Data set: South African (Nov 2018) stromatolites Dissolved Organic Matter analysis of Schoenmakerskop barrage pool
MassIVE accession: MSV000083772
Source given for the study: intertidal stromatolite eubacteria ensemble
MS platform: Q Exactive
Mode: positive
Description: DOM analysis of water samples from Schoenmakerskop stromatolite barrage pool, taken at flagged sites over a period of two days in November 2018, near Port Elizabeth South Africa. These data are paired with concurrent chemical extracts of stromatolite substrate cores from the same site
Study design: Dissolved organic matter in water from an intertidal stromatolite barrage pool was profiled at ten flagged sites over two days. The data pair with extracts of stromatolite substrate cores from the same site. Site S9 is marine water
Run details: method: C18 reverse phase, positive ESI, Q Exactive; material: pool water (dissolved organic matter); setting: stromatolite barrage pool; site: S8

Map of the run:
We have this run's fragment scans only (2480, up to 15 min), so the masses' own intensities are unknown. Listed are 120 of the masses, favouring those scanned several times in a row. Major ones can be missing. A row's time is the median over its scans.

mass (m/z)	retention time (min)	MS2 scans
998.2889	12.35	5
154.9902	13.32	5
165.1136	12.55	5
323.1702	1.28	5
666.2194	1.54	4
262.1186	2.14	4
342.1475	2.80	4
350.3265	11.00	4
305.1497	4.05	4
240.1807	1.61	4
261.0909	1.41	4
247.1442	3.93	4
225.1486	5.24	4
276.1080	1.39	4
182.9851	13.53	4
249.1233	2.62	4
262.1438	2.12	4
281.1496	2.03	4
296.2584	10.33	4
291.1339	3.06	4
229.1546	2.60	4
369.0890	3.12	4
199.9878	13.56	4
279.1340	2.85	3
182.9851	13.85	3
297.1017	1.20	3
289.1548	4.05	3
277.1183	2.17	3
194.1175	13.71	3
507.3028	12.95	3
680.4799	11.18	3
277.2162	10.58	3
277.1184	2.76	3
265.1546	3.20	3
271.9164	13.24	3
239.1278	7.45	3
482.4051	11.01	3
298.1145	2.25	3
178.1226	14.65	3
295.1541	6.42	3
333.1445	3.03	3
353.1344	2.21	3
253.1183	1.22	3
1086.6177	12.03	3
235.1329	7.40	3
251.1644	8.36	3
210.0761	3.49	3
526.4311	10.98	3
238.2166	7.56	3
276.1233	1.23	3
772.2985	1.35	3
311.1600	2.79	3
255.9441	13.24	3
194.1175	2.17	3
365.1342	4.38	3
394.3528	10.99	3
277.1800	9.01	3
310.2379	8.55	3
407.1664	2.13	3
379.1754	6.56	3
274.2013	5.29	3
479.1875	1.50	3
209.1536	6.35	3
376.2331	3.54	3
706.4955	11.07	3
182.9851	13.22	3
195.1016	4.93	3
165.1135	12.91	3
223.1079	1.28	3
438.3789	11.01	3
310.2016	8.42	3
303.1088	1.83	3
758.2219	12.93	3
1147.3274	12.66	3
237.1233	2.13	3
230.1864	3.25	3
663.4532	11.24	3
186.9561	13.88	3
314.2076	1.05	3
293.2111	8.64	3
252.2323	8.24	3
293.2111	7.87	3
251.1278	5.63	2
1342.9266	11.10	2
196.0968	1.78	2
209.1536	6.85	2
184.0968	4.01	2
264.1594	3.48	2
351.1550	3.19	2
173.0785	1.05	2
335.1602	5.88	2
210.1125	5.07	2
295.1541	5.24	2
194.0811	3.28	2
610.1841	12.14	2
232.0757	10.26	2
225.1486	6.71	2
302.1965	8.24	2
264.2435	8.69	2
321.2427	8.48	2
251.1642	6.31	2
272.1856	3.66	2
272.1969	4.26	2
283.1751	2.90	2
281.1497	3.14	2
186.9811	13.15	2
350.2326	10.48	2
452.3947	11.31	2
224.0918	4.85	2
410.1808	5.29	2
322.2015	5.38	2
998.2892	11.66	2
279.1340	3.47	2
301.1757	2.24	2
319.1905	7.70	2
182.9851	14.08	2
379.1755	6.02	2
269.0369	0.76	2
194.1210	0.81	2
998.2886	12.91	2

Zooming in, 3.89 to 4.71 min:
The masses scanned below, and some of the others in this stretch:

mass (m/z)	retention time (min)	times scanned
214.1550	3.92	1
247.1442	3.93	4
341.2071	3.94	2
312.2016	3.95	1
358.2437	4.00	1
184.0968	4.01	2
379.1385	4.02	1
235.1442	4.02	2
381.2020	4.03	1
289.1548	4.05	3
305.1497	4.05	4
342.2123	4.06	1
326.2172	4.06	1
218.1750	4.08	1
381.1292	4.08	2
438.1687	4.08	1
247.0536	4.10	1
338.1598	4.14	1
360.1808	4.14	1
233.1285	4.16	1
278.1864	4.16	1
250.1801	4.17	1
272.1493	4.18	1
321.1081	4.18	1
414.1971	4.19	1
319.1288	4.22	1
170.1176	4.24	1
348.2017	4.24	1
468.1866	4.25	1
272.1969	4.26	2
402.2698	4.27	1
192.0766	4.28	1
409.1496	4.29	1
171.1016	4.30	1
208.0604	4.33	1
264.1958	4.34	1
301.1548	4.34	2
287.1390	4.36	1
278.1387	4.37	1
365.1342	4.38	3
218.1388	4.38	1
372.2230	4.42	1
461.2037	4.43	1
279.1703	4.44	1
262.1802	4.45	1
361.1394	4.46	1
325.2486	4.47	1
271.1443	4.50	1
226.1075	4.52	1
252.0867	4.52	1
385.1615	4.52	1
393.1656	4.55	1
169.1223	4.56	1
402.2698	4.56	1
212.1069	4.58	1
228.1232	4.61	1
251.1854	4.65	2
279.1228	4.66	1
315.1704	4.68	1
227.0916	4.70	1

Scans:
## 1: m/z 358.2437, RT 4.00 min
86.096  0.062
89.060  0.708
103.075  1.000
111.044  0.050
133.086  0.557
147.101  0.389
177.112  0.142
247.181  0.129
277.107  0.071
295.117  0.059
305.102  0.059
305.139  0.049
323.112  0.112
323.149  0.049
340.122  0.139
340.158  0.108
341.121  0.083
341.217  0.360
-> Tentatively COCCOCCOCCOCCOCCOCCOCCO or a related isomer (C15H32O8, [M+NH4]+). (p = 0.51).
Ranked candidates for C15H32O8 [M+NH4]+:
COCCOCCOCCOCCOCCOCCOCCO (40%)
something else (60%)
Peak formulas, by exact mass:
89.060 = C4H9O2+
103.075 = C5H11O2+
111.044 = C6H7O2+
147.101 = C7H15O3+
177.112 = C8H17O4+
341.217 = C15H33O8+ (loss of NH3)

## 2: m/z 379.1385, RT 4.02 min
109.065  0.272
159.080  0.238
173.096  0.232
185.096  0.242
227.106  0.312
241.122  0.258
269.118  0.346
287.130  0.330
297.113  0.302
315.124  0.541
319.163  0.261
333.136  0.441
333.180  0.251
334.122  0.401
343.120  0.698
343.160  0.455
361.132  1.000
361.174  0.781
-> By mass alone: 109.065 C7H9O+.

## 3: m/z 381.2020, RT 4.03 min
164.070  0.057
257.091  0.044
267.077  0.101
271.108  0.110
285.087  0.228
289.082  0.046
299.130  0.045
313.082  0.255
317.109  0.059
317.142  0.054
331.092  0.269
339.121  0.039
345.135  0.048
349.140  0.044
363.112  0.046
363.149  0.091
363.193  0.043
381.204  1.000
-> No confident match or formula.

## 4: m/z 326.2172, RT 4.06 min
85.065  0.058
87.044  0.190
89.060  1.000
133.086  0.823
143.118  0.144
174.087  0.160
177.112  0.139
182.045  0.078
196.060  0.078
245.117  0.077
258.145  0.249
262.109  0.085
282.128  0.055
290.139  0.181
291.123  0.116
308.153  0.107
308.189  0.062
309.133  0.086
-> By mass alone: 174.087 C6H12N3O3+, 143.118 C7H15N2O+, 89.060 C4H9O2+, 87.044 C4H7O2+, 85.065 C5H9O+. Ranked ion formulas (unconfirmed): C14H32NO7+ 0.15.

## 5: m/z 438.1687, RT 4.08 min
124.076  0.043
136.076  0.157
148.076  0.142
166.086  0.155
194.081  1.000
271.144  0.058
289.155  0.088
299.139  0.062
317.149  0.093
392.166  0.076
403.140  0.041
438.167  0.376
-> C20H28N3O6S+; most likely C20H27N3O6S as [M+H]+. No structure assigned. (p = 0.87).
Peak formulas, by exact mass:
124.076 = C7H10NO+
136.076 = C8H10NO+
148.076 = C9H10NO+
166.086 = C9H12NO2+
194.081 = C10H12NO3+
271.144 = C16H19N2O2+
289.155 = C16H21N2O3+
299.139 = C17H19N2O3+
317.149 = C17H21N2O4+
438.167 = C20H28N3O6S+ (precursor)

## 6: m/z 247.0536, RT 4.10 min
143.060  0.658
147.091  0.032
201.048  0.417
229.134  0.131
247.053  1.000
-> [M+H]+ of C12H10N2O2S; best candidate, uncertain: Dihydrocamalexic acid, O=C(O)C1CSC(c2c[nH]c3ccccc23)=N1. (p = 0.57). Likely class: Carboxylic acids and derivatives.
Ranked candidates for C12H10N2O2S [M+H]+:
Dihydrocamalexic acid, O=C(O)C1CSC(c2c[nH]c3ccccc23)=N1 (57%)
O=C(O)C1CSC(c2cccc3[nH]ccc23)=N1 (3%)
something else (40%)
Peak formulas, by exact mass:
143.060 = C9H7N2+
147.091 = C9H11N2+ (loss of C3O2S)
201.048 = C11H9N2S+ (loss of CH2O2)
247.053 = C12H11N2O2S+ (precursor)

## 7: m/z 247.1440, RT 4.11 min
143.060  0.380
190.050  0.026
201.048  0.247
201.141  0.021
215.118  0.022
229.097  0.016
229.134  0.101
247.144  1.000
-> Ion formula probably C14H19N2O2+. (p = 0.87).
Peak formulas, by exact mass:
143.060 = C9H7N2+
215.118 = C13H15N2O+ (loss of CH4O)
229.134 = C14H17N2O+ (loss of H2O)
247.144 = C14H19N2O2+ (precursor)

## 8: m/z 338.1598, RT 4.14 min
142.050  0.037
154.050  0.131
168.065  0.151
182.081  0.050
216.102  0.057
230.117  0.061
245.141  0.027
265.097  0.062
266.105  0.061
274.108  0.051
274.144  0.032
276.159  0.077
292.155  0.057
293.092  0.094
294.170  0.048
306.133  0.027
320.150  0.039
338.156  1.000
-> Precursor loses H2O to 320.150, CO2 to 294.170, CH2O2 to 292.155, CH2O2 + H2O to 274.144. By mass alone: 168.065 C8H10NO3+, 154.050 C7H8NO3+, 142.050 C6H8NO3+.

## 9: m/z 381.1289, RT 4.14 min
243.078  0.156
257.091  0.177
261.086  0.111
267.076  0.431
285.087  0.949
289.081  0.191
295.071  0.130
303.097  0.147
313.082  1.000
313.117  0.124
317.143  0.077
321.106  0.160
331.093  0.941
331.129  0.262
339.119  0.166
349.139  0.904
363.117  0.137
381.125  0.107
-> C17H21N2O8+; most likely C17H20N2O8 as [M+H]+. No structure assigned. (p = 0.87).
Peak formulas, by exact mass:
261.086 = C13H13N2O4+
267.076 = C15H11N2O3+
285.087 = C15H13N2O4+
289.081 = C14H13N2O5+ (loss of C3H8O3)
295.071 = C16H11N2O4+
303.097 = C15H15N2O5+ (loss of C2H6O3)
313.082 = C16H13N2O5+
331.093 = C16H15N2O6+
339.119 = C15H19N2O7+ (loss of C2H2O)
381.125 = C17H21N2O8+ (precursor)

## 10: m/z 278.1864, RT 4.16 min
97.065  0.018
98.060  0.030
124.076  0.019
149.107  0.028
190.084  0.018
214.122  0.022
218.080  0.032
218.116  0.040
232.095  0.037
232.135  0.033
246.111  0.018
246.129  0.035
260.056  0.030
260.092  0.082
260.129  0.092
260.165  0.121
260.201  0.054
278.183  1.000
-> By mass alone: 149.107 C9H13N2+, 124.076 C7H10NO+, 98.060 C5H8NO+, 97.065 C6H9O+.

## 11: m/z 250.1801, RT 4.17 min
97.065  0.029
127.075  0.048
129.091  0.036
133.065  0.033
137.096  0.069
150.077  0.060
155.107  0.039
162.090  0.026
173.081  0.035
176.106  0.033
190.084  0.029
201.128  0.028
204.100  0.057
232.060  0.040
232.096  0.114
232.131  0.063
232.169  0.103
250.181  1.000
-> C15H24NO2+; most likely C15H23NO2 as [M+H]+. No structure assigned.

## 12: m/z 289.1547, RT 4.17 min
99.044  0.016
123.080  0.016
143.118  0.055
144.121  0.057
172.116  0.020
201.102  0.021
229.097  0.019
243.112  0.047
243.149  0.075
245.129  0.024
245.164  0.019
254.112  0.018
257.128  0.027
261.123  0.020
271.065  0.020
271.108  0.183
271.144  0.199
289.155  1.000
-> Ion formula probably C16H21N2O3+. (p = 0.82).
Peak formulas, by exact mass:
99.044 = C5H7O2+
123.080 = C8H11O+
143.118 = C7H15N2O+
201.102 = C12H13N2O+ (loss of C4H8O2)
229.097 = C13H13N2O2+ (loss of C3H8O)
243.112 = C14H15N2O2+ (loss of C2H6O)
243.149 = C15H19N2O+ (loss of CH2O2)
245.129 = C14H17N2O2+ (loss of C2H4O)
245.164 = C15H21N2O+ (loss of CO2)
257.128 = C15H17N2O2+ (loss of CH4O)
261.123 = C14H17N2O3+ (loss of C2H4)
271.144 = C16H19N2O2+ (loss of H2O)
289.155 = C16H21N2O3+ (precursor)

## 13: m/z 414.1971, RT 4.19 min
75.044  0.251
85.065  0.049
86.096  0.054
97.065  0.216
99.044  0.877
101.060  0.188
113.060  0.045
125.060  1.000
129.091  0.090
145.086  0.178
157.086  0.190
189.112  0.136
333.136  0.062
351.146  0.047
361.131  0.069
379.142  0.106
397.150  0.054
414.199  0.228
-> C16H32NO11+; most likely C16H28O11 as [M+NH4]+. No structure assigned. (p = 0.79).
Peak formulas, by exact mass:
75.044 = C3H7O2+
85.065 = C5H9O+
97.065 = C6H9O+
99.044 = C5H7O2+
101.060 = C5H9O2+
113.060 = C6H9O2+
125.060 = C7H9O2+
129.091 = C7H13O2+
145.086 = C7H13O3+
157.086 = C8H13O3+
189.112 = C9H17O4+
414.199 = C16H32NO11+ (precursor)

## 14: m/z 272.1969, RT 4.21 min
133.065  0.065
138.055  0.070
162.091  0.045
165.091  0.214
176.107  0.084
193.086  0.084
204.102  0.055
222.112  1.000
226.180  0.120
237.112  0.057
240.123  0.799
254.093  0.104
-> Ion formula probably C13H26N3O3+. A better scan would help confirm this. Much of the strong signal is not assigned to this ion.

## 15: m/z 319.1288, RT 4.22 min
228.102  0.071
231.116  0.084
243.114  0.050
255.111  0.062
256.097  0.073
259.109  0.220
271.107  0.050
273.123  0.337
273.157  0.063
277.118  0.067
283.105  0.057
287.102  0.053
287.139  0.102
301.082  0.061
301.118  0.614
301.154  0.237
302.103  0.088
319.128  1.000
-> Ion formula probably C16H19N2O5+. (p = 0.65).
Peak formulas, by exact mass:
228.102 = C14H14NO2+ (loss of C2H5NO3)
256.097 = C15H14NO3+ (loss of CH5NO2)
271.107 = C15H15N2O3+ (loss of CH4O2)
273.123 = C15H17N2O3+ (loss of CH2O2)
277.118 = C14H17N2O4+ (loss of C2H2O)
287.102 = C15H15N2O4+ (loss of CH4O)
301.118 = C16H17N2O4+ (loss of H2O)
302.103 = C16H16NO5+ (loss of NH3)
319.128 = C16H19N2O5+ (precursor)

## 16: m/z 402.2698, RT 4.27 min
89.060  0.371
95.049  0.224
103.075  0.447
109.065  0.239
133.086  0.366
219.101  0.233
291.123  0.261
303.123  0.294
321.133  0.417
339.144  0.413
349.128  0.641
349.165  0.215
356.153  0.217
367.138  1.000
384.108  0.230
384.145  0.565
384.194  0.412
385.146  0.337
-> C17H40NO9+; most likely C17H36O9 as [M+NH4]+. No structure assigned.

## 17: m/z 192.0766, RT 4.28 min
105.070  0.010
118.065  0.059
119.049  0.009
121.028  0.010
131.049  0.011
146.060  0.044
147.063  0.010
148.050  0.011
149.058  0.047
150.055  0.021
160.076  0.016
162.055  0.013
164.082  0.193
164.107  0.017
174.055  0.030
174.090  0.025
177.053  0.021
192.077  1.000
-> C9H10N3O2+; most likely C9H9N3O2 as [M+H]+. No structure assigned. (p = 0.89).
Peak formulas, by exact mass:
105.070 = C8H9+ (loss of CHN3O2)
118.065 = C8H8N+ (loss of CH2N2O2)
119.049 = C8H7O+ (loss of CH3N3O)
121.028 = C7H5O2+ (loss of C2H5N3)
148.050 = C7H6N3O+ (loss of C2H4O)
149.058 = C7H7N3O+•
150.055 = C8H8NO2+ (loss of CH2N2)
164.082 = C8H10N3O+ (loss of CO)
177.053 = C8H7N3O2+•
192.077 = C9H10N3O2+ (precursor)

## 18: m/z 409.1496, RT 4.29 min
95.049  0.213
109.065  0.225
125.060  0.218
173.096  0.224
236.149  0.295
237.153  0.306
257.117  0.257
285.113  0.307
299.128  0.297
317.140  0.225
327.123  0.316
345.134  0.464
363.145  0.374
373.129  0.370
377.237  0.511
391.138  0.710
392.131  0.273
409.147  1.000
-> Tentatively Eurycomanone, C=C1C(O)C2(O)OCC34C(CC5C(C)=CC(=O)C(O)C5(C)C23)OC(=O)C(O)C14O or a related isomer (C20H24O9, [M+H]+). (p = 0.61).
Ranked candidates for C20H24O9 [M+H]+:
Eurycomanone, C=C1C(O)C2(O)OCC34C(CC5C(C)=CC(=O)C(O)C5(C)C23)OC(=O)C(O)C14O (18%)
CC1=CC(=O)C(O)C2(C)C1CC1OC(=O)C(O)C3(O)C(C)C4(O)C(=O)OCC13C42 (7%)
something else (75%)
Peak formulas, by exact mass:
95.049 = C6H7O+
109.065 = C7H9O+
125.060 = C7H9O2+
173.096 = C12H13O+
257.117 = C16H17O3+
285.113 = C17H17O4+
299.128 = C18H19O4+
327.123 = C19H19O5+
345.134 = C19H21O6+ (loss of CH2O2 + H2O)
363.145 = C19H23O7+ (loss of CH2O2)
373.129 = C20H21O7+ (loss of 2 H2O)
391.138 = C20H23O8+ (loss of H2O)
409.147 = C20H25O9+ (precursor)

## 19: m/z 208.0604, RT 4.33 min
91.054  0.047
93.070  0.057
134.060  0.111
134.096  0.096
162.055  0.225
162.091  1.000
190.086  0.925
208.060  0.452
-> Ion formula probably C10H10NO4+. This spectrum alone may not be enough to confirm it. Much of the strong signal is not assigned to this ion.

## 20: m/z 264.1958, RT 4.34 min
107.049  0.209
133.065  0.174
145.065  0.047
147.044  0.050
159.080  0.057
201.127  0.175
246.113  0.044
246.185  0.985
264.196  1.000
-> Likely Desvenlafaxine, CN(C)CC(c1ccc(O)cc1)C1(O)CCCCC1 (C16H25NO2, [M+H]+). (p = 0.76). Likely class: Organooxygen compounds.
Ranked candidates for C16H25NO2 [M+H]+:
Desvenlafaxine, CN(C)CC(c1ccc(O)cc1)C1(O)CCCCC1 (76%)
something else (24%)
Peak formulas, by exact mass:
107.049 = C7H7O+
133.065 = C9H9O+
145.065 = C10H9O+
201.127 = C14H17O+
246.185 = C16H24NO+ (loss of H2O)
264.196 = C16H26NO2+ (precursor)

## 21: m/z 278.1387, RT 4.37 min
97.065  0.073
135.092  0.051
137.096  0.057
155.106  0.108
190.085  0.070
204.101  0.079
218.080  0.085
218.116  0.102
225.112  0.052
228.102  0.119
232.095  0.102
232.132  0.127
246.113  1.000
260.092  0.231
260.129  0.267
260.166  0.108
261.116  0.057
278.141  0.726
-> C15H20NO4+; most likely C15H19NO4 as [M+H]+. No structure assigned. (p = 0.75).
Peak formulas, by exact mass:
97.065 = C6H9O+
137.096 = C9H13O+
155.106 = C9H15O2+
190.085 = C11H12NO2+ (loss of C4H8O2)
204.101 = C12H14NO2+ (loss of C3H6O2)
225.112 = C12H17O4+ (loss of C3H3N)
228.102 = C14H14NO2+
246.113 = C14H16NO3+ (loss of CH4O)
260.129 = C15H18NO3+ (loss of H2O)
278.141 = C15H20NO4+ (precursor)

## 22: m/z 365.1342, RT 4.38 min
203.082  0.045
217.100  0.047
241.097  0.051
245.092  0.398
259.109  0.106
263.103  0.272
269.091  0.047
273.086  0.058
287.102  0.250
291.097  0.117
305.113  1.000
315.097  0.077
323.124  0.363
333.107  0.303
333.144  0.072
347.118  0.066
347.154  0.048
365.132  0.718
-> Precursor loses CH4O to 333.107, C2H2O to 323.124, C2H4O2 to 305.113. Ranked ion formulas (unconfirmed): C17H21N2O7+ 0.72. Top candidate: [M+H]+ of C17H20N2O7. Assuming C17H21N2O7+: fragments: 333.107 C16H17N2O6+, 323.124 C15H19N2O6+, 315.097 C16H15N2O5+, 305.113 C15H17N2O5+, 291.097 C14H15N2O5+, 287.102 C15H15N2O4+, 273.086 C14H13N2O4+, 269.091 C15H13N2O3+, 263.103 C13H15N2O4+, 245.092 C13H13N2O3+, 241.097 C14H13N2O2+.

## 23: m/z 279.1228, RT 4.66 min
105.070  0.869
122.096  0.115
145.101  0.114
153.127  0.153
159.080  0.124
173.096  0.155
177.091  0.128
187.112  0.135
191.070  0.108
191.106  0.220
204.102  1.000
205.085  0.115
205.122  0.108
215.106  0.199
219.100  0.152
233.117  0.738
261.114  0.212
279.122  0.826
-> C15H19O5+; most likely C15H18O5 as [M+H]+. No structure assigned. (p = 0.78).
Peak formulas, by exact mass:
105.070 = C8H9+
145.101 = C11H13+
159.080 = C11H11O+
173.096 = C12H13O+
177.091 = C11H13O2+
187.112 = C13H15O+ (loss of C2H4O4)
191.070 = C11H11O3+ (loss of C4H8O2)
191.106 = C12H15O2+ (loss of C3H4O3)
205.122 = C13H17O2+ (loss of C2H2O3)
215.106 = C14H15O2+ (loss of CH2O2 + H2O)
233.117 = C14H17O3+ (loss of CH2O2)
279.122 = C15H19O5+ (precursor)

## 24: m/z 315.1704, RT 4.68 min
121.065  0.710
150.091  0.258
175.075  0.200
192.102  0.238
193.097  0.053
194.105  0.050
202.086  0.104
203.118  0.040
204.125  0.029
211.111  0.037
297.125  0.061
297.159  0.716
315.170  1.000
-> Ion formula C18H23N2O3+; adduct and structure open. A better scan would help confirm this. (p = 0.94).
Peak formulas, by exact mass:
121.065 = C8H9O+
150.091 = C9H12NO+
175.075 = C11H11O2+
192.102 = C11H14NO2+
193.097 = C10H13N2O2+
202.086 = C12H12NO2+
203.118 = C12H15N2O+
211.111 = C15H15O+
297.159 = C18H21N2O2+ (loss of H2O)
315.170 = C18H23N2O3+ (precursor)

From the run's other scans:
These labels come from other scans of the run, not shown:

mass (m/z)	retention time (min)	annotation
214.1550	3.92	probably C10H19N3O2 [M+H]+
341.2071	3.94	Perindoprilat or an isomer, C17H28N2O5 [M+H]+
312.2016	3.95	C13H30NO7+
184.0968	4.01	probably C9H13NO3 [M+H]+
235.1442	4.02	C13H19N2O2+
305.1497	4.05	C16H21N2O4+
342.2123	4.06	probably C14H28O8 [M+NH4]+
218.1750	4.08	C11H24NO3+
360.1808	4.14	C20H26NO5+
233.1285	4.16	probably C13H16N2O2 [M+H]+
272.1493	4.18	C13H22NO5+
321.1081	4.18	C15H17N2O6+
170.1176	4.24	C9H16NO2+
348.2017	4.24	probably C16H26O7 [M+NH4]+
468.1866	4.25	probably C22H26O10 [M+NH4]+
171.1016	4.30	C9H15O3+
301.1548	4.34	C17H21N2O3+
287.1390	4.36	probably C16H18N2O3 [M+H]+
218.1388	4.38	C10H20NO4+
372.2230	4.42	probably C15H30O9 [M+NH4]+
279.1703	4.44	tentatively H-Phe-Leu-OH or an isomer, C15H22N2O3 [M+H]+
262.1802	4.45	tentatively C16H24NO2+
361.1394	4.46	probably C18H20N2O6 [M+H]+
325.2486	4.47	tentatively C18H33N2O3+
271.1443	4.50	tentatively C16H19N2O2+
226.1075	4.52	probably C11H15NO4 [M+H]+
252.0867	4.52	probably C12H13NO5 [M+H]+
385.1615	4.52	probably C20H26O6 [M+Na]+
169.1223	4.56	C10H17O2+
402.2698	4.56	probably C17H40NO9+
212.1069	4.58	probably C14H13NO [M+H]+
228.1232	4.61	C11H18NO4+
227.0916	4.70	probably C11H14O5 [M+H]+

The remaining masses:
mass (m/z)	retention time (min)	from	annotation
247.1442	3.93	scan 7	tentatively C14H19N2O2+
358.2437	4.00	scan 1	tentatively COCCOCCOCCOCCOCCOCCOCCO or an isomer, C15H32O8 [M+NH4]+, usually a lab contaminant
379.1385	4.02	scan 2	unlabelled
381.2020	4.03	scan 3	unlabelled
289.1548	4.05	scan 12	tentatively C16H21N2O3+
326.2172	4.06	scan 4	unlabelled
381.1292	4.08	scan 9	probably C17H20N2O8 [M+H]+
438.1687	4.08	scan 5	probably C20H27N3O6S [M+H]+
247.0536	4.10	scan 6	tentatively Dihydrocamalexic acid, C12H10N2O2S [M+H]+
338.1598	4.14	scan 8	unlabelled
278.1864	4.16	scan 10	unlabelled
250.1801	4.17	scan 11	probably C15H23NO2 [M+H]+
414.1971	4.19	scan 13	probably C16H28O11 [M+NH4]+
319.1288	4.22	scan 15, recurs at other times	tentatively C16H19N2O5+ (perhaps background, or a peak's tail)
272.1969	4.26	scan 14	tentatively C13H26N3O3+ (the spectrum may be mixed)
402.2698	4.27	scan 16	probably C17H36O9 [M+NH4]+
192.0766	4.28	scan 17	probably C9H9N3O2 [M+H]+
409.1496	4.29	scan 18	tentatively Eurycomanone or an isomer, C20H24O9 [M+H]+
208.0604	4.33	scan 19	tentatively C10H10NO4+ (the spectrum may be mixed)
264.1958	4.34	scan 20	likely Desvenlafaxine, C16H25NO2 [M+H]+
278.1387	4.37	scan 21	probably C15H19NO4 [M+H]+
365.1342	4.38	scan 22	unlabelled
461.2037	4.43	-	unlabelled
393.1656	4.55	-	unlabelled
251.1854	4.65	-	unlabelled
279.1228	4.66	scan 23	probably C15H18O5 [M+H]+
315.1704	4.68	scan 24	probably C18H23N2O3+